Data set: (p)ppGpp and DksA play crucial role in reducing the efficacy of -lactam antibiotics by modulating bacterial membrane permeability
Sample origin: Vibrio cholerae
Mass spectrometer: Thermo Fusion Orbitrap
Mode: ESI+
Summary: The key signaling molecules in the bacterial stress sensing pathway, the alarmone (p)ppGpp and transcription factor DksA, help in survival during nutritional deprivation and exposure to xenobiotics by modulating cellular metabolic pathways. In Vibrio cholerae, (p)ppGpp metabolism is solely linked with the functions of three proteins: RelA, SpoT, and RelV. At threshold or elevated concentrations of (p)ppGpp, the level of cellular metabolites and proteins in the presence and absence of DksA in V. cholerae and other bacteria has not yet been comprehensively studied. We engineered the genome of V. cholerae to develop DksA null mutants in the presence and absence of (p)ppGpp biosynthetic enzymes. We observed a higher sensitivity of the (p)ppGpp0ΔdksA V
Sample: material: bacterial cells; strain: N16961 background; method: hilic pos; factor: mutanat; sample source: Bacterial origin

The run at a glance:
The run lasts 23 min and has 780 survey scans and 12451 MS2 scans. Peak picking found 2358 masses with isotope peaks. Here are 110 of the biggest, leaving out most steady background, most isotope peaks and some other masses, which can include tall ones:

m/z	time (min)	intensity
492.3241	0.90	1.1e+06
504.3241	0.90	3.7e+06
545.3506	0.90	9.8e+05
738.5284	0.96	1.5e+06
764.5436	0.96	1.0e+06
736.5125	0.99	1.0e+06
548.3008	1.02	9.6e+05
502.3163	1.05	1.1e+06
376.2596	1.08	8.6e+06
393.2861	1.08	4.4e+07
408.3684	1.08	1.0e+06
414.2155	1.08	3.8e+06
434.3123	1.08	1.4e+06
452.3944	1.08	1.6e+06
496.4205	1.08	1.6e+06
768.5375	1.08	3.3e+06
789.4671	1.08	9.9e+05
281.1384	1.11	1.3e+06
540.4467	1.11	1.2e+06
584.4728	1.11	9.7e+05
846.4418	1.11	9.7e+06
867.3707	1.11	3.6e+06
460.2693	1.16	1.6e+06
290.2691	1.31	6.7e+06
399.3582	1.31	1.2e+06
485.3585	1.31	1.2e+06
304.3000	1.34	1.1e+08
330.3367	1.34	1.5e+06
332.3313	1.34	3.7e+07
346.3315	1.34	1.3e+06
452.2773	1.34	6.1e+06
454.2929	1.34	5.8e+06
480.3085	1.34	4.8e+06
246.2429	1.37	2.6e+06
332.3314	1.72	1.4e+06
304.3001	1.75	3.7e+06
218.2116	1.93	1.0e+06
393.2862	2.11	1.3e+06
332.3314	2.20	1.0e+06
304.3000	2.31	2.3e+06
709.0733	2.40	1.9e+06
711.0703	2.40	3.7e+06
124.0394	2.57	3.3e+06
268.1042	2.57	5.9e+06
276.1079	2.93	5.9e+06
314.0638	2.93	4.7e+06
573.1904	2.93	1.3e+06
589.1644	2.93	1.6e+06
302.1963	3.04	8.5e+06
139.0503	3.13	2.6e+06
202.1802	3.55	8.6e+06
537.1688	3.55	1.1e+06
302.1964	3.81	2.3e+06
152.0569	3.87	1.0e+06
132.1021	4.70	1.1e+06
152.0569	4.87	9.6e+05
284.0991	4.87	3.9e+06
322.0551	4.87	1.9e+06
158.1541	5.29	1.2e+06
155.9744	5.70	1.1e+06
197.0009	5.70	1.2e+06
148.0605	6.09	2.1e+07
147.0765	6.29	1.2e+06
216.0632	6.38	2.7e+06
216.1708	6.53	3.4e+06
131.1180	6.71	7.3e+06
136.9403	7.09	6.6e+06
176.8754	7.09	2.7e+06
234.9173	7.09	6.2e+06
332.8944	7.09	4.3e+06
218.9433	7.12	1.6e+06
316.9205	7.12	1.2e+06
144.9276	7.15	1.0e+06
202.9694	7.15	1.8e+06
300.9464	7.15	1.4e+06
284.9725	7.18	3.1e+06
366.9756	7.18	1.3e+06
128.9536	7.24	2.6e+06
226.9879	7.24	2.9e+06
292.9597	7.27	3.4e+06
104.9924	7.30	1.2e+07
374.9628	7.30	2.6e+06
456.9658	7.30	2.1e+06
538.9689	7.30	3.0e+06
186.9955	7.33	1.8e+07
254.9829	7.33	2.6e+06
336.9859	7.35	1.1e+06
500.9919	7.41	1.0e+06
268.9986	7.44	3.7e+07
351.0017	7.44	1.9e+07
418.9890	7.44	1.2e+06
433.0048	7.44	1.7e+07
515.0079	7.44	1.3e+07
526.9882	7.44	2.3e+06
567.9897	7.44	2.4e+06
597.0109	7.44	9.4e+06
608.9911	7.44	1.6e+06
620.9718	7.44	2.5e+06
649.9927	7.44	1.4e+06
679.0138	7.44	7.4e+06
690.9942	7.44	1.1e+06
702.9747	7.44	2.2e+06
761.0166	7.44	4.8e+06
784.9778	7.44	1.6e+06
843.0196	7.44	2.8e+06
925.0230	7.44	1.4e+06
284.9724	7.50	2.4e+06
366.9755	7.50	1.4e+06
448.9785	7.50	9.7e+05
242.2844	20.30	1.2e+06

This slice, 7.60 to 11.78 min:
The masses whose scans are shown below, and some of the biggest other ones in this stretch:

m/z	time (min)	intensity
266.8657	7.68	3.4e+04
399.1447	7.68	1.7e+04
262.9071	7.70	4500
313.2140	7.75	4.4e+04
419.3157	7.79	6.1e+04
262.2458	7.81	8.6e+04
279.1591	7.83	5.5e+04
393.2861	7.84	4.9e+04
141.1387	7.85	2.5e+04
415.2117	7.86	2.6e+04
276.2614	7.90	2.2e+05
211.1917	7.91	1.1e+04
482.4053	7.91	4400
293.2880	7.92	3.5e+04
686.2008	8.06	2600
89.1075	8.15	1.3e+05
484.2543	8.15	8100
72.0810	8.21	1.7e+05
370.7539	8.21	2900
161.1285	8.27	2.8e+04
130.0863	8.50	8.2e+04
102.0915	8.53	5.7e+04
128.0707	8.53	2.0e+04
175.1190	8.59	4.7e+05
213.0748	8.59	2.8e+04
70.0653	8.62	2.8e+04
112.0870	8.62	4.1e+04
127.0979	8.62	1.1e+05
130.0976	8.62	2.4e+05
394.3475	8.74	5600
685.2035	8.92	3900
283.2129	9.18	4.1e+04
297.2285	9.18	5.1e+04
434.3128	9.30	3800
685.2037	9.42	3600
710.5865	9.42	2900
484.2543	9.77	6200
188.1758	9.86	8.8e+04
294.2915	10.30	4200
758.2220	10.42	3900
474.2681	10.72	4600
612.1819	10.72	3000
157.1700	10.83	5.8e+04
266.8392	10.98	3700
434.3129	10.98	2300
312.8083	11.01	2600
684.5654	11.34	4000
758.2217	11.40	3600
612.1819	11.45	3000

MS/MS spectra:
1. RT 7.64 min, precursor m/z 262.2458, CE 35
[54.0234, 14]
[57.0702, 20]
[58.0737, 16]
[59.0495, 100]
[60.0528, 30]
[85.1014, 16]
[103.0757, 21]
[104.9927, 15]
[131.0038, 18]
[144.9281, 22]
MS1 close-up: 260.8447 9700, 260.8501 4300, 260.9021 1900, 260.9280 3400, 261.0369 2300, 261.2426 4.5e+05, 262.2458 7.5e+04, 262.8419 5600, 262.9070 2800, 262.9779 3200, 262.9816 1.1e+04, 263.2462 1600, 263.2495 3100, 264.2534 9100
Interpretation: C15H33O3+; most likely C15H32O3 as [M+H]+. No structure assigned. What was isolated is the M+1 isotope of that ion. Estimated probability 0.90.

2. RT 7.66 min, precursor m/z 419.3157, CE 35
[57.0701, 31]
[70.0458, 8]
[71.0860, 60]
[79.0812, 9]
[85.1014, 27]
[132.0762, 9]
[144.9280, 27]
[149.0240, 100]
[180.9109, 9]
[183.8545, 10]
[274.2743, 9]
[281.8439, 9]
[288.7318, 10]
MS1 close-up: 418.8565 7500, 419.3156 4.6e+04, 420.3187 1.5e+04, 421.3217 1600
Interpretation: C26H43O4+; most likely C26H42O4 as [M+H]+. No structure assigned. This scan alone may not settle the call. Estimated probability 0.93.
Peaks:
  m/z 149.0240 C8H5O3+
  m/z 85.1014 C6H13+
  m/z 71.0860 C5H11+
  m/z 57.0701 C4H9+

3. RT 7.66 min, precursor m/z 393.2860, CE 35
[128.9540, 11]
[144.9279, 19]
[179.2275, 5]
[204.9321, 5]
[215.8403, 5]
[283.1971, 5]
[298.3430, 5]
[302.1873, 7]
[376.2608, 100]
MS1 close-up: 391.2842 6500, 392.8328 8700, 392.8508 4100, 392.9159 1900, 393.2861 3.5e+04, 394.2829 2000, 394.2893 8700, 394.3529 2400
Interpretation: Tentatively CC(C)(C)C(=O)Nc1cc(NC(=O)C(C)(C)C)cc(NC(=O)C(C)(C)C)c1 (C21H33N3O3, [M+NH4]+). This scan alone may not settle the call. Estimated probability 0.56.
Peaks:
  m/z 376.2608 C21H34N3O3+ loss of NH3
Ranked candidates for C21H33N3O3 [M+NH4]+:
  CC(C)(C)C(=O)Nc1cc(NC(=O)C(C)(C)C)cc(NC(=O)C(C)(C)C)c1 0.56
  not listed 0.44

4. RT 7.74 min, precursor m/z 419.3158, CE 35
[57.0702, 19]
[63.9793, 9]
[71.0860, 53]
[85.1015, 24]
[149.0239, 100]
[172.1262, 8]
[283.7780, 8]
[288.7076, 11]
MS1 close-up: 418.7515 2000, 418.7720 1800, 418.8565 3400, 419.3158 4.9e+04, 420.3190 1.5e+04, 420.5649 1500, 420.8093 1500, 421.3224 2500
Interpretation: Candidate ion formulas, none certain: C26H43O4+, score 0.83. The first would be C26H42O4 as [M+H]+. If C26H43O4+: assigned product ions: 149.0239 C8H5O3+, 85.1015 C6H13+, 71.0860 C5H11+, 57.0702 C4H9+. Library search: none.

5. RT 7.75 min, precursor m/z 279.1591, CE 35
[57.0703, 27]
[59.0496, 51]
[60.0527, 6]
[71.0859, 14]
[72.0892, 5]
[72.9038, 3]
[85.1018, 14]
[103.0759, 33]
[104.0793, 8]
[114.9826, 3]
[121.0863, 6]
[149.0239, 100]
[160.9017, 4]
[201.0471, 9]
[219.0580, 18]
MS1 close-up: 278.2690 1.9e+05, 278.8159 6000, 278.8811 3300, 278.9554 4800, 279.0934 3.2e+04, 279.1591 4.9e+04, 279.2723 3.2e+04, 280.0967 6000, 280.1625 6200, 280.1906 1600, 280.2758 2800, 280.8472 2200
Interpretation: C16H23O4+; most likely C16H22O4 as [M+H]+. No structure assigned. Estimated probability 0.79. Class: Benzene and substituted derivatives. The spectrum may be mixed.
Peaks:
  m/z 149.0239 C8H5O3+ loss of C8H18O
  m/z 121.0863 C5H13O3+ loss of C11H10O
  m/z 103.0759 C5H11O2+ loss of C11H12O2
  m/z 85.1018 C6H13+ loss of C10H10O4
  m/z 71.0859 C5H11+
  m/z 59.0496 C3H7O+
  m/z 57.0703 C4H9+
Ranked candidates for C16H22O4 [M+H]+:
  Octyl hydrogen phthalate, CCCCCCCCOC(=O)c1ccccc1C(=O)O 0.17
  Diisobutyl phthalate, CC(C)COC(=O)c1ccccc1C(=O)OCC(C)C 0.08
  Dibutyl phthalate, CCCCOC(=O)c1ccccc1C(=O)OCCCC 0.07
  not listed 0.68

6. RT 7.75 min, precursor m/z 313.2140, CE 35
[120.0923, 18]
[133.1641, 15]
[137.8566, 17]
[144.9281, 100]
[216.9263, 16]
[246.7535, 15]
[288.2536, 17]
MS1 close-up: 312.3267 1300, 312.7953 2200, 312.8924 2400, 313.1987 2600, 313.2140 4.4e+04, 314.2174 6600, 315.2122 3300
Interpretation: Composition C16H34KO3+; not identified further. This ion alone may not settle the call. Some main peaks are unassigned, so the spectrum may be mixed.

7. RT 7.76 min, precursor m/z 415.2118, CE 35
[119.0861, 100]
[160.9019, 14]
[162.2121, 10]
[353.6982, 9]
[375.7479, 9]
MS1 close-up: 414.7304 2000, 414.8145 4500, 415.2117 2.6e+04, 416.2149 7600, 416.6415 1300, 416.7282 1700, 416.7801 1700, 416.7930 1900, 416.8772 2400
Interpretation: Best ion formula, uncertain: C24H31O6+. Estimated probability 0.74.
Peaks:
  m/z 119.0861 C9H11+

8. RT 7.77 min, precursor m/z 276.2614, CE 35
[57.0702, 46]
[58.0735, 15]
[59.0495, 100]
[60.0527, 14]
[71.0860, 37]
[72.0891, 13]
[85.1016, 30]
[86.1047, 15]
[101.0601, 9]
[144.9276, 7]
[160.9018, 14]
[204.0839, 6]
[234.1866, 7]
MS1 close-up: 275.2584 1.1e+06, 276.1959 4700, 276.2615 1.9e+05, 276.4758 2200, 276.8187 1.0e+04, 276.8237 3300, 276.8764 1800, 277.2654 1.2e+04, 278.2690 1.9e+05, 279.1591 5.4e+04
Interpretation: C16H35O3+; most likely C16H34O3 as [M+H]+. No structure assigned. What was isolated is the M+1 isotope of that ion. Estimated probability 0.92.

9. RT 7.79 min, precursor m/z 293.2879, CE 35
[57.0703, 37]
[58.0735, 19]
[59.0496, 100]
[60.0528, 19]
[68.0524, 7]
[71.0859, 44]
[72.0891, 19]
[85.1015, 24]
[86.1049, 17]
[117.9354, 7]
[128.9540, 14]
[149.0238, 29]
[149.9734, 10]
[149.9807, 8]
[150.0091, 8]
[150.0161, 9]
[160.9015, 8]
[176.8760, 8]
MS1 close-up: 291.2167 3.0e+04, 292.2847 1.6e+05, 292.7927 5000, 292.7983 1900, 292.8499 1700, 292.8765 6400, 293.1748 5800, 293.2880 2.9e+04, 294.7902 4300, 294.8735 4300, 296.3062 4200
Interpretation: C16H38NO3+; most likely C16H34O3 as [M+NH4]+. No structure assigned. What was isolated is the M+1 isotope of that ion. Estimated probability 0.89.

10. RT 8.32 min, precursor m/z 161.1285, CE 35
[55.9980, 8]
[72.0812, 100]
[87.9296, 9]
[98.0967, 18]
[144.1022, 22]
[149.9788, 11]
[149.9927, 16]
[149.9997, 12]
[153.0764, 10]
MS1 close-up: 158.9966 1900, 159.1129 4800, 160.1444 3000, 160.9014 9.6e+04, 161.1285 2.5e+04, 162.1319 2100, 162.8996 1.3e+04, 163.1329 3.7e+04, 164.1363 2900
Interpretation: Candidate ion formulas, none certain: C7H17N2O2+, score 0.83. The first would be C7H16N2O2 as [M+H]+. If C7H17N2O2+: fragment formulas: 144.1022 C7H14NO2+, 98.0967 C6H12N+, 72.0812 C4H10N+. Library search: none. The spectrum may be mixed.

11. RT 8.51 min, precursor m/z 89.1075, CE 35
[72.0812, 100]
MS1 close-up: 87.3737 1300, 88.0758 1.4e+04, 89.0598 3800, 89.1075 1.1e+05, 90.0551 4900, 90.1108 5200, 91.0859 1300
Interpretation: C4H13N2+; most likely C4H12N2 as [M+H]+. No structure assigned. Estimated probability 0.83.
Peaks:
  m/z 72.0812 C4H10N+ loss of NH3

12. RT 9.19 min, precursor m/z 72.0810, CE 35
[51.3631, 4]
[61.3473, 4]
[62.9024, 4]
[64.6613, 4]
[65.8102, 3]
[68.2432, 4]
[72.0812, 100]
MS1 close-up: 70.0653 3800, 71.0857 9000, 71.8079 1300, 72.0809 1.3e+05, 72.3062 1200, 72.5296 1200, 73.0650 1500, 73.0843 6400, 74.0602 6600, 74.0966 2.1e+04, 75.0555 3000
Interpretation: This mass peaks at the same time as that of scan 11, and together they fit one molecule, C4H12N2, as [M+H]+ there and [M+H-NH3]+ here. The ion is then C4H10N+.

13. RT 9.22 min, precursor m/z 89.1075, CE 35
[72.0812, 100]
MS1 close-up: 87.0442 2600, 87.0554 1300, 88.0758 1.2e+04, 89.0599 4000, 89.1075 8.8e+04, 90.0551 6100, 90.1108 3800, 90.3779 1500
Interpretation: C4H13N2+; most likely C4H12N2 as [M+H]+. No structure assigned. Estimated probability 0.85. Class: Organonitrogen compounds.
Peaks:
  m/z 72.0812 C4H10N+ loss of NH3
Ranked candidates for C4H12N2 [M+H]+:
  Putrescine, NCCCCN 0.37
  1,1-Dimethylethylenediamine, CN(C)CCN 0.04
  N-Ethylethylenediamine, CCNCCN 0.04
  not listed 0.55

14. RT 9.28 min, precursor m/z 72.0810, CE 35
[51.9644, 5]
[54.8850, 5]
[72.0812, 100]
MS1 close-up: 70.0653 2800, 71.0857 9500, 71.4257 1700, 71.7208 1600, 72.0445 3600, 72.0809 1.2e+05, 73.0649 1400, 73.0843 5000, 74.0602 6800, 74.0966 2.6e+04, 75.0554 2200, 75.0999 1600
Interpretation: This mass peaks at the same time as that of scan 11, and the two masses fit one molecule, C4H12N2, as [M+H]+ there and [M+H-NH3]+ here. So this ion is probably C4H10N+.

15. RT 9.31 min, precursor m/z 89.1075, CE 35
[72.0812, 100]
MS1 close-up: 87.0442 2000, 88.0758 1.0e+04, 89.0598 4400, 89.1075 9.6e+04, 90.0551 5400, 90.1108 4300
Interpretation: [M+H]+ of C4H12N2, probably Putrescine, NCCCCN. This scan alone may not settle the call. Estimated probability 0.83.
Peaks:
  m/z 72.0812 C4H10N+ loss of NH3
Ranked candidates for C4H12N2 [M+H]+:
  Putrescine, NCCCCN 0.83
  not listed 0.17

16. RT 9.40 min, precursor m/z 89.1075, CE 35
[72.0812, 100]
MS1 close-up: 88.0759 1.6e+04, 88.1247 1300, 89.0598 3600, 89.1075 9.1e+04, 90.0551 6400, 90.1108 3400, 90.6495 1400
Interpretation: C4H13N2+; most likely C4H12N2 as [M+H]+. No structure assigned. This scan alone may not settle the call. Estimated probability 0.78.
Peaks:
  m/z 72.0812 C4H10N+ loss of NH3
Ranked candidates for C4H12N2 [M+H]+:
  Putrescine, NCCCCN 0.33
  1,1-Dimethylethylenediamine, CN(C)CCN 0.04
  N-Ethylethylenediamine, CCNCCN 0.04
  not listed 0.59

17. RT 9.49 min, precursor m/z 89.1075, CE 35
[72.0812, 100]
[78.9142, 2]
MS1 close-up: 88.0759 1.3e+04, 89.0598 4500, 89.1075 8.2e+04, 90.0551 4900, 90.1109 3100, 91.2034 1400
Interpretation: C4H13N2+; most likely C4H12N2 as [M+H]+. No structure assigned. Estimated probability 0.84.
Peaks:
  m/z 72.0812 C4H10N+ loss of NH3
Ranked candidates for C4H12N2 [M+H]+:
  Putrescine, NCCCCN 0.16
  1,1-Dimethylethylenediamine, CN(C)CCN 0.04
  N'-methylpropane-1,3-diamine, CNCCCN 0.03
  N-Ethylethylenediamine, CCNCCN 0.03
  not listed 0.74

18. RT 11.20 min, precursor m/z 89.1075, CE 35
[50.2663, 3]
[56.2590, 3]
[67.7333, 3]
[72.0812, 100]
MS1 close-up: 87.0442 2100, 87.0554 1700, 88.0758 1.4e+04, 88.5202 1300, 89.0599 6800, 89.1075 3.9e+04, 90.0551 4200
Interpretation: C4H13N2+; most likely C4H12N2 as [M+H]+. No structure assigned. This scan alone may not settle the call. Estimated probability 0.82.
Peaks:
  m/z 72.0812 C4H10N+ loss of NH3

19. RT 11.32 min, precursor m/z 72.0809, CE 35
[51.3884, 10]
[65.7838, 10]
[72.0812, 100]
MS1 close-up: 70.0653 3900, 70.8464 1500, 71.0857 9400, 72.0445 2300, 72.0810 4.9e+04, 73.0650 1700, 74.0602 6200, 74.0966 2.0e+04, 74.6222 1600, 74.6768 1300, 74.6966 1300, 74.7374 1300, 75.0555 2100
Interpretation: This mass peaks at the same time as that of scan 15, and the two masses fit one molecule, C4H12N2, as [M+H]+ there and [M+H-NH3]+ here. So this ion is probably C4H10N+.

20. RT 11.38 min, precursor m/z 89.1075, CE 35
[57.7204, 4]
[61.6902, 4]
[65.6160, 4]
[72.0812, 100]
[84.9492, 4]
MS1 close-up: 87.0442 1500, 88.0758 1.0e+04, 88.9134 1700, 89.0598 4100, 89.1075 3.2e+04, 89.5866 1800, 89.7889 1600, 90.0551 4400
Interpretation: [M+H]+ of C4H12N2, probably Putrescine, NCCCCN. Estimated probability 0.85. Class: Organonitrogen compounds. This scan alone may not settle the call.
Peaks:
  m/z 72.0812 C4H10N+ loss of NH3
Ranked candidates for C4H12N2 [M+H]+:
  Putrescine, NCCCCN 0.85
  not listed 0.15

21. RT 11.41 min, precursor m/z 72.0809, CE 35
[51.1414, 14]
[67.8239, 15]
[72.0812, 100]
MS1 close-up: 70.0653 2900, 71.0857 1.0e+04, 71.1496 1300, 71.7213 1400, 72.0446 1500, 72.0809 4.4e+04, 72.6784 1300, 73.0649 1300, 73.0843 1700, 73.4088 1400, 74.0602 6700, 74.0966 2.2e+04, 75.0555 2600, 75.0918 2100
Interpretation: This mass peaks at the same time as that of scan 15, and the two masses fit one molecule, C4H12N2, as [M+H]+ there and [M+H-NH3]+ here. So this ion is probably C4H10N+.

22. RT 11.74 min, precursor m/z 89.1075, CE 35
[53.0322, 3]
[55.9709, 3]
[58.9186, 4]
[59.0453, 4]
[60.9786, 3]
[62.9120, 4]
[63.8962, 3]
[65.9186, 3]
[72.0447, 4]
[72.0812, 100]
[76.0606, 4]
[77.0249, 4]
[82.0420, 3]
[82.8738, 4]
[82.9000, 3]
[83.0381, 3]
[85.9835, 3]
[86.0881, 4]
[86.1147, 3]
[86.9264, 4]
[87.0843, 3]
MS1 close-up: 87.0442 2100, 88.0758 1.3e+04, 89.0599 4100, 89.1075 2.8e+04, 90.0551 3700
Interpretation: C4H13N2+; most likely C4H12N2 as [M+H]+. No structure assigned. Estimated probability 0.93.
Peaks:
  m/z 72.0812 C4H10N+ loss of NH3
Ranked candidates for C4H12N2 [M+H]+:
  Putrescine, NCCCCN 0.43
  1,1-Dimethylethylenediamine, CN(C)CCN 0.04
  not listed 0.53

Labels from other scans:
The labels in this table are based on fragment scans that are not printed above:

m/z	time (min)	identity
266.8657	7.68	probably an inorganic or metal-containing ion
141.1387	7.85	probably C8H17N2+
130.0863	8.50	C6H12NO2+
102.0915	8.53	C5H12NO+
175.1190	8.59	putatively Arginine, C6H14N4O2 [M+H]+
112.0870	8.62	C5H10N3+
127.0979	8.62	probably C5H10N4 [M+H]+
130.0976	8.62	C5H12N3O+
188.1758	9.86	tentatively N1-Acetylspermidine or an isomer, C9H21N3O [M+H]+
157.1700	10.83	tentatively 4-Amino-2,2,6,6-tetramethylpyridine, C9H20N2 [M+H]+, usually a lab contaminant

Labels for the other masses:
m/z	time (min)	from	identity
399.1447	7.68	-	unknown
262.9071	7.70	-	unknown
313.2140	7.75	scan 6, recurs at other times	probably C16H34KO3+ (the spectrum may be mixed) (perhaps background, or a peak's tail)
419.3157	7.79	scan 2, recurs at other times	probably C26H42O4 [M+H]+ (perhaps background, or a peak's tail)
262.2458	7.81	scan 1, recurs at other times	perhaps an isotope peak of C15H33O3+ (perhaps background, or a peak's tail)
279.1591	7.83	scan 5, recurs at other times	probably C16H22O4 [M+H]+ (the spectrum may be mixed) (perhaps background, or a peak's tail)
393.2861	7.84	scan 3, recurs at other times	tentatively CC(C)(C)C(=O)Nc1cc(NC(=O)C(C)(C)C)cc(NC(=O)C(C)(C)C)c1, C21H33N3O3 [M+NH4]+, usually a lab contaminant (perhaps background, or a peak's tail)
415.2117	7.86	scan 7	tentatively C24H31O6+
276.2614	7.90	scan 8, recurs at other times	perhaps an isotope peak of C16H35O3+ (perhaps background, or a peak's tail)
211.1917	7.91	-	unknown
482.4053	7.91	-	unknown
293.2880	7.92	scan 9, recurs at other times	perhaps an isotope peak of C16H38NO3+ (perhaps background, or a peak's tail)
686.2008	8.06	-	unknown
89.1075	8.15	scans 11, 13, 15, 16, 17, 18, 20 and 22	likely Putrescine, C4H12N2 [M+H]+
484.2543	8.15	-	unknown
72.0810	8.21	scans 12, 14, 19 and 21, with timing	probably [M+H-NH3]+ of the molecule that gives 89.1075 (likely Putrescine)
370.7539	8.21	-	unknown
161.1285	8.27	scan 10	unknown
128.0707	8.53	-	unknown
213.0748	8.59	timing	probably [M+K]+ of the molecule that gives 175.1190 (putatively Arginine)
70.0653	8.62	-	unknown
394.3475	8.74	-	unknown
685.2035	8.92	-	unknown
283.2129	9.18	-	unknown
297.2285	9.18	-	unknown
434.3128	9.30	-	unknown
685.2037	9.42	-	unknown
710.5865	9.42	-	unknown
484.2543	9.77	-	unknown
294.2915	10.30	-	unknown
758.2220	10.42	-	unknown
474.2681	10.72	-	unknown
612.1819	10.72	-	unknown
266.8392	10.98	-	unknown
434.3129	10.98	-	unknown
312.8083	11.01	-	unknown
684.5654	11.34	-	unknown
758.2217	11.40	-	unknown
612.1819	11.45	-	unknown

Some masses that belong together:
- At 8.15 min, 2 masses probably come from one molecule, likely Putrescine (C4H12N2): 89.1075 [M+H]+ and 72.0810 [M+H-NH3]+.
- At 8.59 min, 2 masses probably come from one molecule, putatively Arginine (C6H14N4O2): 175.1190 [M+H]+ and 213.0748 [M+K]+.